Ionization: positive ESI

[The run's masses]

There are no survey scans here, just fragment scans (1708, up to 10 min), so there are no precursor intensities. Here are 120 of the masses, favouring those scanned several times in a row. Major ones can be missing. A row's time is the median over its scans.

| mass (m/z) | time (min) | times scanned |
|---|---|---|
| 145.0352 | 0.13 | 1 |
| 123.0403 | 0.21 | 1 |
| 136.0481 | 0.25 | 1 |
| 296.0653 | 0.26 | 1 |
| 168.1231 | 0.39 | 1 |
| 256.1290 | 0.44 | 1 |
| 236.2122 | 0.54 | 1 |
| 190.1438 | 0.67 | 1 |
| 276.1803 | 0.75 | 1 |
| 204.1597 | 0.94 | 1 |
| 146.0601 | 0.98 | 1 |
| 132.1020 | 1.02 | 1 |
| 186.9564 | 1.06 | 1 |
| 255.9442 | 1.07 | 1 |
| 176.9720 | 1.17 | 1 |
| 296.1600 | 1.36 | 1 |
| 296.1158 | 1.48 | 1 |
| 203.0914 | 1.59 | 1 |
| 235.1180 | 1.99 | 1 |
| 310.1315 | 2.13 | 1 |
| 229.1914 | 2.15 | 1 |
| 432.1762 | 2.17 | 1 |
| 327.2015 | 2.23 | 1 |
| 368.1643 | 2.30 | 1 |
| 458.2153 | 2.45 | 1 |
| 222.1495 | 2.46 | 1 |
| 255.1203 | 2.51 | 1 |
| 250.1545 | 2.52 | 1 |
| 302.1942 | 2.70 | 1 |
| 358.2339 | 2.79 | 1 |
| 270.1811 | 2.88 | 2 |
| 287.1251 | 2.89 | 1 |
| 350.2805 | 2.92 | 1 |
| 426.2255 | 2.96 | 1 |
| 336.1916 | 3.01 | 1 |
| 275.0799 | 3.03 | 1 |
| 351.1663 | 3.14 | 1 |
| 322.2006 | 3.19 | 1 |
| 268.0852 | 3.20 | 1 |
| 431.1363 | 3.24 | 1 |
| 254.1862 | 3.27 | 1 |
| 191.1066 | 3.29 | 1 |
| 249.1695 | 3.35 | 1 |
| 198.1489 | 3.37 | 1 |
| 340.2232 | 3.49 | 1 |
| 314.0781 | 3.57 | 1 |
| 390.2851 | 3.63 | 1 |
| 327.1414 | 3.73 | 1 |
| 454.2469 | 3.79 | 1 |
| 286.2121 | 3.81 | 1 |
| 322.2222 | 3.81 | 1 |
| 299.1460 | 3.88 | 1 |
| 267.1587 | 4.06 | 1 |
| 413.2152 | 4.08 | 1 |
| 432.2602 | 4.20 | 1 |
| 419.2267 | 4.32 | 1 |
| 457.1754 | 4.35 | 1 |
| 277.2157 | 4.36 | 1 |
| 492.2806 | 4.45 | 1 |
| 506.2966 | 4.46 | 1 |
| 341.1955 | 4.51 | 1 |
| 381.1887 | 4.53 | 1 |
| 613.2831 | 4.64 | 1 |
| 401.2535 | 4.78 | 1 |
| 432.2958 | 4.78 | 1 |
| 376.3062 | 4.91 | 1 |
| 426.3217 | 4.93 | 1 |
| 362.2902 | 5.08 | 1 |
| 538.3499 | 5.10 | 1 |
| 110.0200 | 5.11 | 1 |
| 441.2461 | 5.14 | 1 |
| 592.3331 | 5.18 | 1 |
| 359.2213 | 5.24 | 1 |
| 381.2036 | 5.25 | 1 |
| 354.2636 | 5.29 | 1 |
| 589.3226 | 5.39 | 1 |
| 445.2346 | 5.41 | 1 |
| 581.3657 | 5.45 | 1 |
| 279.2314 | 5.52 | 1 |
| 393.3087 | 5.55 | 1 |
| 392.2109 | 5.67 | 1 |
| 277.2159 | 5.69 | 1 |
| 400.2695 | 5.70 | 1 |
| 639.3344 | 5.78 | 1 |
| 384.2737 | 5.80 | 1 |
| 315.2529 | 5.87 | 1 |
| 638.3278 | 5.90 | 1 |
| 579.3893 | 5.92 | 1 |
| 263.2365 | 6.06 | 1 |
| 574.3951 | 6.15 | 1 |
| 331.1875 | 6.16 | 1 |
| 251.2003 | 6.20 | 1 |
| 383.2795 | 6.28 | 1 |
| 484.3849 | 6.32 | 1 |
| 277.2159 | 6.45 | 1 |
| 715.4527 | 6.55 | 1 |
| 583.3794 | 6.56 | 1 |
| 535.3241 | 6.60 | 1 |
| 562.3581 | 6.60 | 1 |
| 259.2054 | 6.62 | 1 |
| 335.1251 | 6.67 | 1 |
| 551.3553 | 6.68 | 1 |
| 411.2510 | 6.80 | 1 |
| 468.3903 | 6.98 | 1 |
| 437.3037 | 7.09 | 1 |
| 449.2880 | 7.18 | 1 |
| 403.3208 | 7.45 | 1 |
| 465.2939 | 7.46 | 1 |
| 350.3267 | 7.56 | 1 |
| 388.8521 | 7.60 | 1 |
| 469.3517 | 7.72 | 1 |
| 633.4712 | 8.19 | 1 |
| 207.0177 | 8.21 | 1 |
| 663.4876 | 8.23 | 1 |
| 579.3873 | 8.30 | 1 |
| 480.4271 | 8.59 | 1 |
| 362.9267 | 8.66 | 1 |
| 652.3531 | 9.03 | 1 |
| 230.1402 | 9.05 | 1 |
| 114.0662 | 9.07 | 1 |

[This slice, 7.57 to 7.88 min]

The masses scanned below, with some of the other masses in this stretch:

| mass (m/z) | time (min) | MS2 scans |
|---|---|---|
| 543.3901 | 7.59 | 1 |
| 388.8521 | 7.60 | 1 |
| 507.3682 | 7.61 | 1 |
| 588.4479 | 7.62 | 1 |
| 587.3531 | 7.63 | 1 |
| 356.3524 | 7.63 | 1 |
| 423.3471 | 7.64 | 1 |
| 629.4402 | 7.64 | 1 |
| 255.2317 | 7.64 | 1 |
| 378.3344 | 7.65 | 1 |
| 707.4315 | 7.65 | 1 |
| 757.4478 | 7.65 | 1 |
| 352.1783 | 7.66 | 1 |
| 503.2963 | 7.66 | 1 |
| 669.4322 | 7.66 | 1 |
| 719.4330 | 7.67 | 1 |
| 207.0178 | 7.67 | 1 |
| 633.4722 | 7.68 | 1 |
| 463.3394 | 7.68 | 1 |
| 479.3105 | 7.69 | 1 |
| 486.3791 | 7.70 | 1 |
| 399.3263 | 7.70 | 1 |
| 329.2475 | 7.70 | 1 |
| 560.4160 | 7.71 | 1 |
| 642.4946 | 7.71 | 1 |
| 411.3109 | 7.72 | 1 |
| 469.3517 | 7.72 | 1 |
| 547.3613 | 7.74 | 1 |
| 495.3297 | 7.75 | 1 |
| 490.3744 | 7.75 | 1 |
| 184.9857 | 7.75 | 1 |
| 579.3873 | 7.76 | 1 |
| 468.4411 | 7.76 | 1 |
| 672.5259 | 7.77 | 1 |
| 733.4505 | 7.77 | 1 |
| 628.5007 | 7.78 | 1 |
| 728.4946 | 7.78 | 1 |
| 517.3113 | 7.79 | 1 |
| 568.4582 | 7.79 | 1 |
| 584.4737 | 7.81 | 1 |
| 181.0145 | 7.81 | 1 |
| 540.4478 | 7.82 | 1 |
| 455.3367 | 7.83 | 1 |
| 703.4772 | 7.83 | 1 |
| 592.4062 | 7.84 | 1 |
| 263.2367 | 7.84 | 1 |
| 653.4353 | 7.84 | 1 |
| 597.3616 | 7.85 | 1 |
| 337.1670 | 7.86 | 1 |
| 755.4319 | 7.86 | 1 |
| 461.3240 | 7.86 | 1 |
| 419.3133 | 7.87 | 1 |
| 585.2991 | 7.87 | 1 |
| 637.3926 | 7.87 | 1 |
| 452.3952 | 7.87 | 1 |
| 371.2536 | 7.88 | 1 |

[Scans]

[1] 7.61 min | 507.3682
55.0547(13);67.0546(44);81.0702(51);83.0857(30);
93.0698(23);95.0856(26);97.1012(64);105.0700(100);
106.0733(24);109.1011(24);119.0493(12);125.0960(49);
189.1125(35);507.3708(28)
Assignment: Tentative composition C30H51O6+.
Annotated peaks: 507.3708 = C30H51O6+ precursor; 189.1125 = C9H17O4+; 125.0960 = C8H13O+; 119.0493 = C8H7O+; 109.1011 = C8H13+; 105.0700 = C8H9+; 97.1012 = C7H13+; 95.0856 = C7H11+; 93.0698 = C7H9+; 83.0857 = C6H11+; 81.0702 = C6H9+; 67.0546 = C5H7+; 55.0547 = C4H7+

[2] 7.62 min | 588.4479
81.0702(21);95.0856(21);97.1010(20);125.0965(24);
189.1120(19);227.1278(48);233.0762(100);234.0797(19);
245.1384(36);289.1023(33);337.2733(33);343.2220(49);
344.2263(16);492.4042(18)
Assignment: Fragments with one fitting formula: 125.0965 C8H13O+, 97.1010 C7H13+, 95.0856 C7H11+, 81.0702 C6H9+.

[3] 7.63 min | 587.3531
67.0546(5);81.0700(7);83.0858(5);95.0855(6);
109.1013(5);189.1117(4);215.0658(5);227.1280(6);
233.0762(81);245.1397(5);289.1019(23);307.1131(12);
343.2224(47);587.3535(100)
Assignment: Fragments with one fitting formula: 109.1013 C8H13+, 95.0855 C7H11+, 83.0858 C6H11+, 81.0700 C6H9+, 67.0546 C5H7+.

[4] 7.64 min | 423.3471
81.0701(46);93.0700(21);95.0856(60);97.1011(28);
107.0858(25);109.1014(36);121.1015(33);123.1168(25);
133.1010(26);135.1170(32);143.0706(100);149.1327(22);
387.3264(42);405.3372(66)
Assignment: Tentative composition C26H47O4+.
Annotated peaks: 405.3372 = C26H45O3+; 387.3264 = C26H43O2+; 149.1327 = C11H17+; 143.0706 = C7H11O3+; 135.1170 = C10H15+; 133.1010 = C10H13+; 123.1168 = C9H15+; 121.1015 = C9H13+; 109.1014 = C8H13+; 107.0858 = C8H11+; 97.1011 = C7H13+; 95.0856 = C7H11+; 93.0700 = C7H9+; 81.0701 = C6H9+

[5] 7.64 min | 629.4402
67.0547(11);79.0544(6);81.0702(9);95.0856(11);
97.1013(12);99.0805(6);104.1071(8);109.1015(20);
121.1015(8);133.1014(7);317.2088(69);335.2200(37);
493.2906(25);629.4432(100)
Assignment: Fragments with one fitting formula: 133.1014 C10H13+, 121.1015 C9H13+, 109.1015 C8H13+, 104.1071 C5H14NO+, 99.0805 C6H11O+, 97.1013 C7H13+, 95.0856 C7H11+, 81.0702 C6H9+, 79.0544 C6H7+, 67.0547 C5H7+.

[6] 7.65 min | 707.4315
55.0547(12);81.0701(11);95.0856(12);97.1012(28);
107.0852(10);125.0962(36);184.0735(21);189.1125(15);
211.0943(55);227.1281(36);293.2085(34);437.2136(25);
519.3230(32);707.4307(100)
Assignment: Fragments with one fitting formula: 107.0852 C8H11+, 97.1012 C7H13+, 95.0856 C7H11+, 81.0701 C6H9+, 55.0547 C4H7+.

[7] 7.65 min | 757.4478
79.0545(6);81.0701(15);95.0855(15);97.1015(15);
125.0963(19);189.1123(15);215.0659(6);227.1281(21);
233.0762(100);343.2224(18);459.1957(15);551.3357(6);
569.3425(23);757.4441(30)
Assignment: Fragments with one fitting formula: 125.0963 C8H13O+, 97.1015 C7H13+, 95.0855 C7H11+, 81.0701 C6H9+, 79.0545 C6H7+.

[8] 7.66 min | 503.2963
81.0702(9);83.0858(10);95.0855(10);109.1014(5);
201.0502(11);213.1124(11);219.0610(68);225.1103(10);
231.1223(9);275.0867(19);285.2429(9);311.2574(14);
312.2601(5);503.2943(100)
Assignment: Fragments with one fitting formula: 109.1014 C8H13+, 95.0855 C7H11+, 83.0858 C6H11+, 81.0702 C6H9+.

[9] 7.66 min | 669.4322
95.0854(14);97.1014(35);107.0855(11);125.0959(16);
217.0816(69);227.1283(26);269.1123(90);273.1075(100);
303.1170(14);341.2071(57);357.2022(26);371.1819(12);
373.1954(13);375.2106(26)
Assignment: Fragments with one fitting formula: 107.0855 C8H11+, 97.1014 C7H13+, 95.0854 C7H11+.

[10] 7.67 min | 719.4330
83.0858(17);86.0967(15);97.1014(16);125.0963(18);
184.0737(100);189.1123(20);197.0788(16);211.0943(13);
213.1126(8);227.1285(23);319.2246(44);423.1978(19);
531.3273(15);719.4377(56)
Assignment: Fragments with one fitting formula: 125.0963 C8H13O+, 97.1014 C7H13+, 86.0967 C5H12N+, 83.0858 C6H11+.

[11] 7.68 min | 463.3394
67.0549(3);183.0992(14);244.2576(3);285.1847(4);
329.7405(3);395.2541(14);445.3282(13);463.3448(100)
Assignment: Precursor loses H2O to 445.3282. Fragments with one fitting formula: 67.0549 C5H7+.

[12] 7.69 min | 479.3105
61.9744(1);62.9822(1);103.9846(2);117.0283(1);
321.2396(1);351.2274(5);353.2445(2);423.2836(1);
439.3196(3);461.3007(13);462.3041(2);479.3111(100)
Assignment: Ranked ion formulas (unconfirmed): C26H43N2O6+, score 0.81. Top candidate: [M+H]+ of C26H42N2O6. Under C26H43N2O6+: fragment formulas: 461.3007 C26H41N2O5+, 423.2836 C23H39N2O5+, 353.2445 C19H33N2O4+, 351.2274 C19H31N2O4+, 321.2396 C15H33N2O5+. Precursor loses H2O to 461.3007.

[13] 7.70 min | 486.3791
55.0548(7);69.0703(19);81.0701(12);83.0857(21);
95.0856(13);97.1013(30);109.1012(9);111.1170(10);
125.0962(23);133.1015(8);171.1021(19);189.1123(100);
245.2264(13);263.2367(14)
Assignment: Likely formula C27H48O6 ([M+NH4]+, ion C27H52NO6+).
Annotated peaks: 263.2367 = C18H31O+; 245.2264 = C18H29+; 189.1123 = C9H17O4+; 171.1021 = C9H15O3+; 133.1015 = C10H13+; 125.0962 = C8H13O+; 111.1170 = C8H15+; 109.1012 = C8H13+; 97.1013 = C7H13+; 95.0856 = C7H11+; 83.0857 = C6H11+; 81.0701 = C6H9+; 69.0703 = C5H9+; 55.0548 = C4H7+

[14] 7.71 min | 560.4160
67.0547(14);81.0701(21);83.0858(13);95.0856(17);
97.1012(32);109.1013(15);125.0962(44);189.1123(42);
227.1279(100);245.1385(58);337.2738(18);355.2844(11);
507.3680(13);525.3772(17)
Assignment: Tentative composition C30H58NO8+.
Annotated peaks: 525.3772 = C30H53O7+; 507.3680 = C30H51O6+; 355.2844 = C21H39O4+; 337.2738 = C21H37O3+; 245.1385 = C12H21O5+; 227.1279 = C12H19O4+; 189.1123 = C9H17O4+; 125.0962 = C8H13O+; 109.1013 = C8H13+; 97.1012 = C7H13+; 95.0856 = C7H11+; 83.0858 = C6H11+; 81.0701 = C6H9+; 67.0547 = C5H7+

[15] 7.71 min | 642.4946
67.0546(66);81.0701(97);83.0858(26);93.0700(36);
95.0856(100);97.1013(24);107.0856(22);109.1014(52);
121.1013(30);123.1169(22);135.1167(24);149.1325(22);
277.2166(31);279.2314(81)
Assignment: Ranked ion formulas (unconfirmed): C36H68NO8+, score 0.79. Under C36H68NO8+: assigned ions: 279.2314 C18H31O2+, 277.2166 C18H29O2+, 149.1325 C11H17+, 135.1167 C10H15+, 123.1169 C9H15+, 121.1013 C9H13+, 109.1014 C8H13+, 107.0856 C8H11+, 97.1013 C7H13+, 95.0856 C7H11+, 93.0700 C7H9+, 83.0858 C6H11+, 81.0701 C6H9+, 67.0546 C5H7+.

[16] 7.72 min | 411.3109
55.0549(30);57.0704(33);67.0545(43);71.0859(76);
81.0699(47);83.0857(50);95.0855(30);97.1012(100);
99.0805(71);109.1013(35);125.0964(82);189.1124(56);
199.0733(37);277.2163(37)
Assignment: Tentative composition C24H43O5+. This ion alone may not settle the call.
Annotated peaks: 277.2163 = C18H29O2+; 189.1124 = C9H17O4+; 125.0964 = C8H13O+; 109.1013 = C8H13+; 99.0805 = C6H11O+; 97.1012 = C7H13+; 95.0855 = C7H11+; 83.0857 = C6H11+; 81.0699 = C6H9+; 71.0859 = C5H11+; 67.0545 = C5H7+; 57.0704 = C4H9+; 55.0549 = C4H7+

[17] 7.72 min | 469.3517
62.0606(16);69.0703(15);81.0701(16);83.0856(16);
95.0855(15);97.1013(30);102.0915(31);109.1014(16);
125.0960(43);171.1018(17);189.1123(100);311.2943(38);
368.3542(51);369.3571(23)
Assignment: Elutes with scan 13, and the two masses fit one molecule, C27H48O6, as [M+NH4]+ there and [M+H]+ here. So this ion is probably C27H49O6+.
Annotated peaks: 311.2943 = C20H39O2+; 189.1123 = C9H17O4+; 171.1018 = C9H15O3+; 125.0960 = C8H13O+; 109.1014 = C8H13+; 97.1013 = C7H13+; 95.0855 = C7H11+; 83.0856 = C6H11+; 81.0701 = C6H9+; 69.0703 = C5H9+

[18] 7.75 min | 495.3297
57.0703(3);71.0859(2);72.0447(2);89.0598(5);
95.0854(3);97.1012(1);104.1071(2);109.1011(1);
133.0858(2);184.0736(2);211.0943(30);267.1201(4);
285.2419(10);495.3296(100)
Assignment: Tentative composition C26H48NaO7+.
Annotated peaks: 495.3296 = C26H48NaO7+ precursor; 285.2419 = C17H33O3+; 267.1201 = C12H20NaO5+; 211.0943 = C9H16NaO4+; 109.1011 = C8H13+; 97.1012 = C7H13+; 95.0854 = C7H11+; 71.0859 = C5H11+; 57.0703 = C4H9+

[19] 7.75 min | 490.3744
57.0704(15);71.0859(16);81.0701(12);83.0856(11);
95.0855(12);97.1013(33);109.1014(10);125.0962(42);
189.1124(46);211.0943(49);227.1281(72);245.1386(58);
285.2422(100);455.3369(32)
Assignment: Tentative composition C26H52NO7+.
Annotated peaks: 455.3369 = C26H47O6+; 285.2422 = C17H33O3+; 245.1386 = C12H21O5+; 227.1281 = C12H19O4+; 189.1124 = C9H17O4+; 125.0962 = C8H13O+; 109.1014 = C8H13+; 97.1013 = C7H13+; 95.0855 = C7H11+; 83.0856 = C6H11+; 81.0701 = C6H9+; 71.0859 = C5H11+; 57.0704 = C4H9+

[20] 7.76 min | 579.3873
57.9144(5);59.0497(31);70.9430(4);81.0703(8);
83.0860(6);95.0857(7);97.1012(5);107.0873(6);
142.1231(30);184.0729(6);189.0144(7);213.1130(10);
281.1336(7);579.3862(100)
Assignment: Ranked ion formulas (unconfirmed): C27H56N4O7P+, score 0.16. Fragments with one fitting formula: 142.1231 C8H16NO+, 97.1012 C7H13+, 95.0857 C7H11+, 83.0860 C6H11+, 81.0703 C6H9+, 59.0497 C3H7O+.

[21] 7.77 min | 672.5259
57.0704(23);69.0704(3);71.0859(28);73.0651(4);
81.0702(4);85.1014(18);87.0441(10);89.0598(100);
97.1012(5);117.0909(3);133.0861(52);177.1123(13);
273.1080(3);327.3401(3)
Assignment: Likely formula C34H70O11 ([M+NH4]+, ion C34H74NO11+).
Possible structures for C34H70O11 [M+NH4]+ (probability): CCCCCCCCCCCCCCOCCOCCOCCOCCOCCOCCOCCOCCOCCOCCO 0.57; not listed 0.43
Annotated peaks: 177.1123 = C8H17O4+; 133.0861 = C6H13O3+; 97.1012 = C7H13+; 89.0598 = C4H9O2+; 87.0441 = C4H7O2+; 85.1014 = C6H13+; 71.0859 = C5H11+; 57.0704 = C4H9+

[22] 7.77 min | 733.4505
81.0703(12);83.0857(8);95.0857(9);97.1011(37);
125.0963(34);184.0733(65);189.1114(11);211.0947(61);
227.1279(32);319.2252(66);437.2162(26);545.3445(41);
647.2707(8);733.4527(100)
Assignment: Ranked ion formulas (unconfirmed): C39H66NaO11+, score 0.16. Fragments with one fitting formula: 125.0963 C8H13O+, 97.1011 C7H13+, 95.0857 C7H11+, 83.0857 C6H11+, 81.0703 C6H9+.

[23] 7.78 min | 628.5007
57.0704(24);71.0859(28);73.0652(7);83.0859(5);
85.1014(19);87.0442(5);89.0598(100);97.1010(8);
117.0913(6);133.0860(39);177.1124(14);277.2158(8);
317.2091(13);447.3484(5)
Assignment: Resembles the [M+NH4]+ spectrum of Polidocanol (CCCCCCCCCCCCOCCOCCOCCOCCOCCOCCOCCOCCOCCO, m/z 600.4681); the precursor differs by +C2H4. Likely C32H66O10, observed as [M+NH4]+. Suggests C2H4 more (chain two carbons longer, or two methyls). Treat the relationship as a lead only.
Annotated peaks: 177.1124 = C8H17O4+; 133.0860 = C6H13O3+; 117.0913 = C6H13O2+; 97.1010 = C7H13+; 89.0598 = C4H9O2+; 87.0442 = C4H7O2+; 85.1014 = C6H13+; 83.0859 = C6H11+; 73.0652 = C4H9O+; 71.0859 = C5H11+; 57.0704 = C4H9+

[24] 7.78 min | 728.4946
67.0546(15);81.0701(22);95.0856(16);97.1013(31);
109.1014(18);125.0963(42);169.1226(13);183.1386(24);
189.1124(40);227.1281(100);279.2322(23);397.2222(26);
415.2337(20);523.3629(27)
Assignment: Tentative composition C39H70NO11+.
Annotated peaks: 523.3629 = C30H51O7+; 415.2337 = C21H35O8+; 397.2222 = C21H33O7+; 279.2322 = C18H31O2+; 227.1281 = C12H19O4+; 189.1124 = C9H17O4+; 183.1386 = C11H19O2+; 169.1226 = C10H17O2+; 125.0963 = C8H13O+; 109.1014 = C8H13+; 97.1013 = C7H13+; 95.0856 = C7H11+; 81.0701 = C6H9+; 67.0546 = C5H7+

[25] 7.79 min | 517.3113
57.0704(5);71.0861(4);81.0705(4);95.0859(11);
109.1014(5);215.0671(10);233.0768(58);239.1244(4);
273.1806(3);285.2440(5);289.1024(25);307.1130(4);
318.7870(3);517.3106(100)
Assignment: Fragments with one fitting formula: 109.1014 C8H13+, 95.0859 C7H11+, 81.0705 C6H9+, 71.0861 C5H11+, 57.0704 C4H9+.

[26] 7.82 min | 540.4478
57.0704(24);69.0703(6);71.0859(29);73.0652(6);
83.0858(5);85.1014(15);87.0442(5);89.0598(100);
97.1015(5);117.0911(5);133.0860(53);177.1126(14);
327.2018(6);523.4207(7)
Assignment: Likely formula C28H58O8 ([M+NH4]+, ion C28H62NO8+).
Possible structures for C28H58O8 [M+NH4]+ (probability): CCCCCCCCCCCCCCOCCOCCOCCOCCOCCOCCOCCO 0.61; not listed 0.39
Annotated peaks: 523.4207 = C28H59O8+; 327.2018 = C14H31O8+; 117.0911 = C6H13O2+; 97.1015 = C7H13+; 87.0442 = C4H7O2+; 85.1014 = C6H13+; 83.0858 = C6H11+; 73.0652 = C4H9O+; 71.0859 = C5H11+; 69.0703 = C5H9+; 57.0704 = C4H9+

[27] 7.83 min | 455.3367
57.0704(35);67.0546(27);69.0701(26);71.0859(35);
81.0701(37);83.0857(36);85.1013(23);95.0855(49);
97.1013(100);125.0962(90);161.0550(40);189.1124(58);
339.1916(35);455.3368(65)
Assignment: Ranked ion formulas (unconfirmed): C26H47O6+, score 0.70. Top candidate: [M+H]+ of C26H46O6. Under C26H47O6+: fragments: 189.1124 C9H17O4+, 125.0962 C8H13O+, 97.1013 C7H13+, 95.0855 C7H11+, 85.1013 C6H13+, 83.0857 C6H11+, 81.0701 C6H9+, 71.0859 C5H11+, 69.0701 C5H9+, 67.0546 C5H7+, 57.0704 C4H9+.

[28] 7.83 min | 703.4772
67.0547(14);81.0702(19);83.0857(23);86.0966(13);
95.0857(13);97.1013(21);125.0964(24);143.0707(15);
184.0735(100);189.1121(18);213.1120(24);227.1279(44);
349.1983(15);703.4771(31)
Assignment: Fragments with one fitting formula: 143.0707 C7H11O3+, 125.0964 C8H13O+, 97.1013 C7H13+, 95.0857 C7H11+, 86.0966 C5H12N+, 83.0857 C6H11+, 81.0702 C6H9+, 67.0547 C5H7+.

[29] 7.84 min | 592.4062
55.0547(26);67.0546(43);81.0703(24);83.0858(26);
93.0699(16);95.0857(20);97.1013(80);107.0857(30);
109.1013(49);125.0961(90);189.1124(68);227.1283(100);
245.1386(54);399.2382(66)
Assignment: Likely formula C30H54O10 ([M+NH4]+, ion C30H58NO10+).
Annotated peaks: 245.1386 = C12H21O5+; 227.1283 = C12H19O4+; 189.1124 = C9H17O4+; 125.0961 = C8H13O+; 109.1013 = C8H13+; 107.0857 = C8H11+; 97.1013 = C7H13+; 95.0857 = C7H11+; 93.0699 = C7H9+; 83.0858 = C6H11+; 81.0703 = C6H9+; 67.0546 = C5H7+; 55.0547 = C4H7+

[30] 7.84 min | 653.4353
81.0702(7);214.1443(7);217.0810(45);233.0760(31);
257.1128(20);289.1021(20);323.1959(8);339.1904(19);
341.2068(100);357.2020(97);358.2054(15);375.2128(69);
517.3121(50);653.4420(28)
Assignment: Fragments with one fitting formula: 81.0702 C6H9+.

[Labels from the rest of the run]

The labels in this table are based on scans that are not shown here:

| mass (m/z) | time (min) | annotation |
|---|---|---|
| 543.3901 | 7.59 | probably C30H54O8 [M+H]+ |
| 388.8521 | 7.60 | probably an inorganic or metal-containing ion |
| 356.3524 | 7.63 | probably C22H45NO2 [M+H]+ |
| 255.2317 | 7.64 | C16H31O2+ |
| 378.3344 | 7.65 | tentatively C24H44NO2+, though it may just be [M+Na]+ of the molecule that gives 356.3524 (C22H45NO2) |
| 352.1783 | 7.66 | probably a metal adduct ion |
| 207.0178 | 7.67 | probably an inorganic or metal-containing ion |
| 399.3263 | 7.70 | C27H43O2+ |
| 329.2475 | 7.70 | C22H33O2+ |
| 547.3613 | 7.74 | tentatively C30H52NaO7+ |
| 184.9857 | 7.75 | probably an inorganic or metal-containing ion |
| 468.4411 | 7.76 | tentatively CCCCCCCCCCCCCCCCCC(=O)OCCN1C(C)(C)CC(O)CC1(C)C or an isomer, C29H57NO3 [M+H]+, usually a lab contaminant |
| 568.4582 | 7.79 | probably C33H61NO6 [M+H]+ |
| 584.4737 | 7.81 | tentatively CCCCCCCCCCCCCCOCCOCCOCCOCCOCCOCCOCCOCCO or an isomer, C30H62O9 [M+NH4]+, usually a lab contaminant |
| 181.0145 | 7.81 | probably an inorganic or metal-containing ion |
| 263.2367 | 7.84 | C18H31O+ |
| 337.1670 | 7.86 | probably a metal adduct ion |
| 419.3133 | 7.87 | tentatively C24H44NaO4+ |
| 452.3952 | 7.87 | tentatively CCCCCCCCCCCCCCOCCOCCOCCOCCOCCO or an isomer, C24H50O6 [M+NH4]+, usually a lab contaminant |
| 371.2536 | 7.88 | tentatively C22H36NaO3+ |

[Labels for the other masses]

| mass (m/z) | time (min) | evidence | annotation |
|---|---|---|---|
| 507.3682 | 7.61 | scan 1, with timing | probably [M+H-2H2O]+ of the molecule that gives 543.3901 (C30H54O8) |
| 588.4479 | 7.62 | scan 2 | unassigned |
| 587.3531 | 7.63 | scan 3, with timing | probably [M+2Na-H]+ of the molecule that gives 543.3901 (C30H54O8) |
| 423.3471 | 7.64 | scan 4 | tentatively C26H47O4+ |
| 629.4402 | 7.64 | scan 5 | unassigned |
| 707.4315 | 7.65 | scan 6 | unassigned |
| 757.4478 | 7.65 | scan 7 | unassigned |
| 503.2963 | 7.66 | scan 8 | unassigned |
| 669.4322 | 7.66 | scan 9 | unassigned |
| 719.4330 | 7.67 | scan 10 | unassigned |
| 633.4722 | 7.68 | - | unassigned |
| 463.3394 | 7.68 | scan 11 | unassigned |
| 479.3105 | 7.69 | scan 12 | unassigned |
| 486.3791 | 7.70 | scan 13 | probably C27H48O6 [M+NH4]+ |
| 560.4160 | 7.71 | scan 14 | tentatively C30H58NO8+ |
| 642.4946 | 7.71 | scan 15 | unassigned |
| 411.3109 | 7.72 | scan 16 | tentatively C24H43O5+ |
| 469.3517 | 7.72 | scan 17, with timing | probably [M+H]+ of the molecule that gives 486.3791 (C27H48O6) |
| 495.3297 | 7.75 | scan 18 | tentatively C26H48NaO7+ |
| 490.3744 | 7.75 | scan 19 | tentatively C26H52NO7+ |
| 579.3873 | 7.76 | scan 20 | unassigned |
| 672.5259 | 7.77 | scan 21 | probably C34H70O11 [M+NH4]+ |
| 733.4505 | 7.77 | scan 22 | unassigned |
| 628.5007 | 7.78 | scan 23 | probably C32H66O10 [M+NH4]+ |
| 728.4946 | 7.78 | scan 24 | tentatively C39H70NO11+ |
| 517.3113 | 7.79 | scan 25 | unassigned |
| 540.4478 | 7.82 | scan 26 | probably C28H58O8 [M+NH4]+ |
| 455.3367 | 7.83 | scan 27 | unassigned |
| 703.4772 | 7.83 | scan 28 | unassigned |
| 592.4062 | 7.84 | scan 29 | probably C30H54O10 [M+NH4]+ |
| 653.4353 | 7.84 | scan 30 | unassigned |
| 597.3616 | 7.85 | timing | probably [M+Na]+ of the molecule that gives 592.4062 (C30H54O10) |
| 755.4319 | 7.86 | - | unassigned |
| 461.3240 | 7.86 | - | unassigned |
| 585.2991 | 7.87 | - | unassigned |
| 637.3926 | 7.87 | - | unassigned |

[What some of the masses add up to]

- At 7.59 min, 3 masses probably come from one molecule, C30H54O8: 543.3901 [M+H]+, 507.3682 [M+H-2H2O]+ and 587.3531 [M+2Na-H]+.
- At 7.70 min, 2 masses probably come from one molecule, C27H48O6: 486.3791 [M+NH4]+ and 469.3517 [M+H]+.
- At 7.84 min, 2 masses probably come from one molecule, C30H54O10: 592.4062 [M+NH4]+ and 597.3616 [M+Na]+.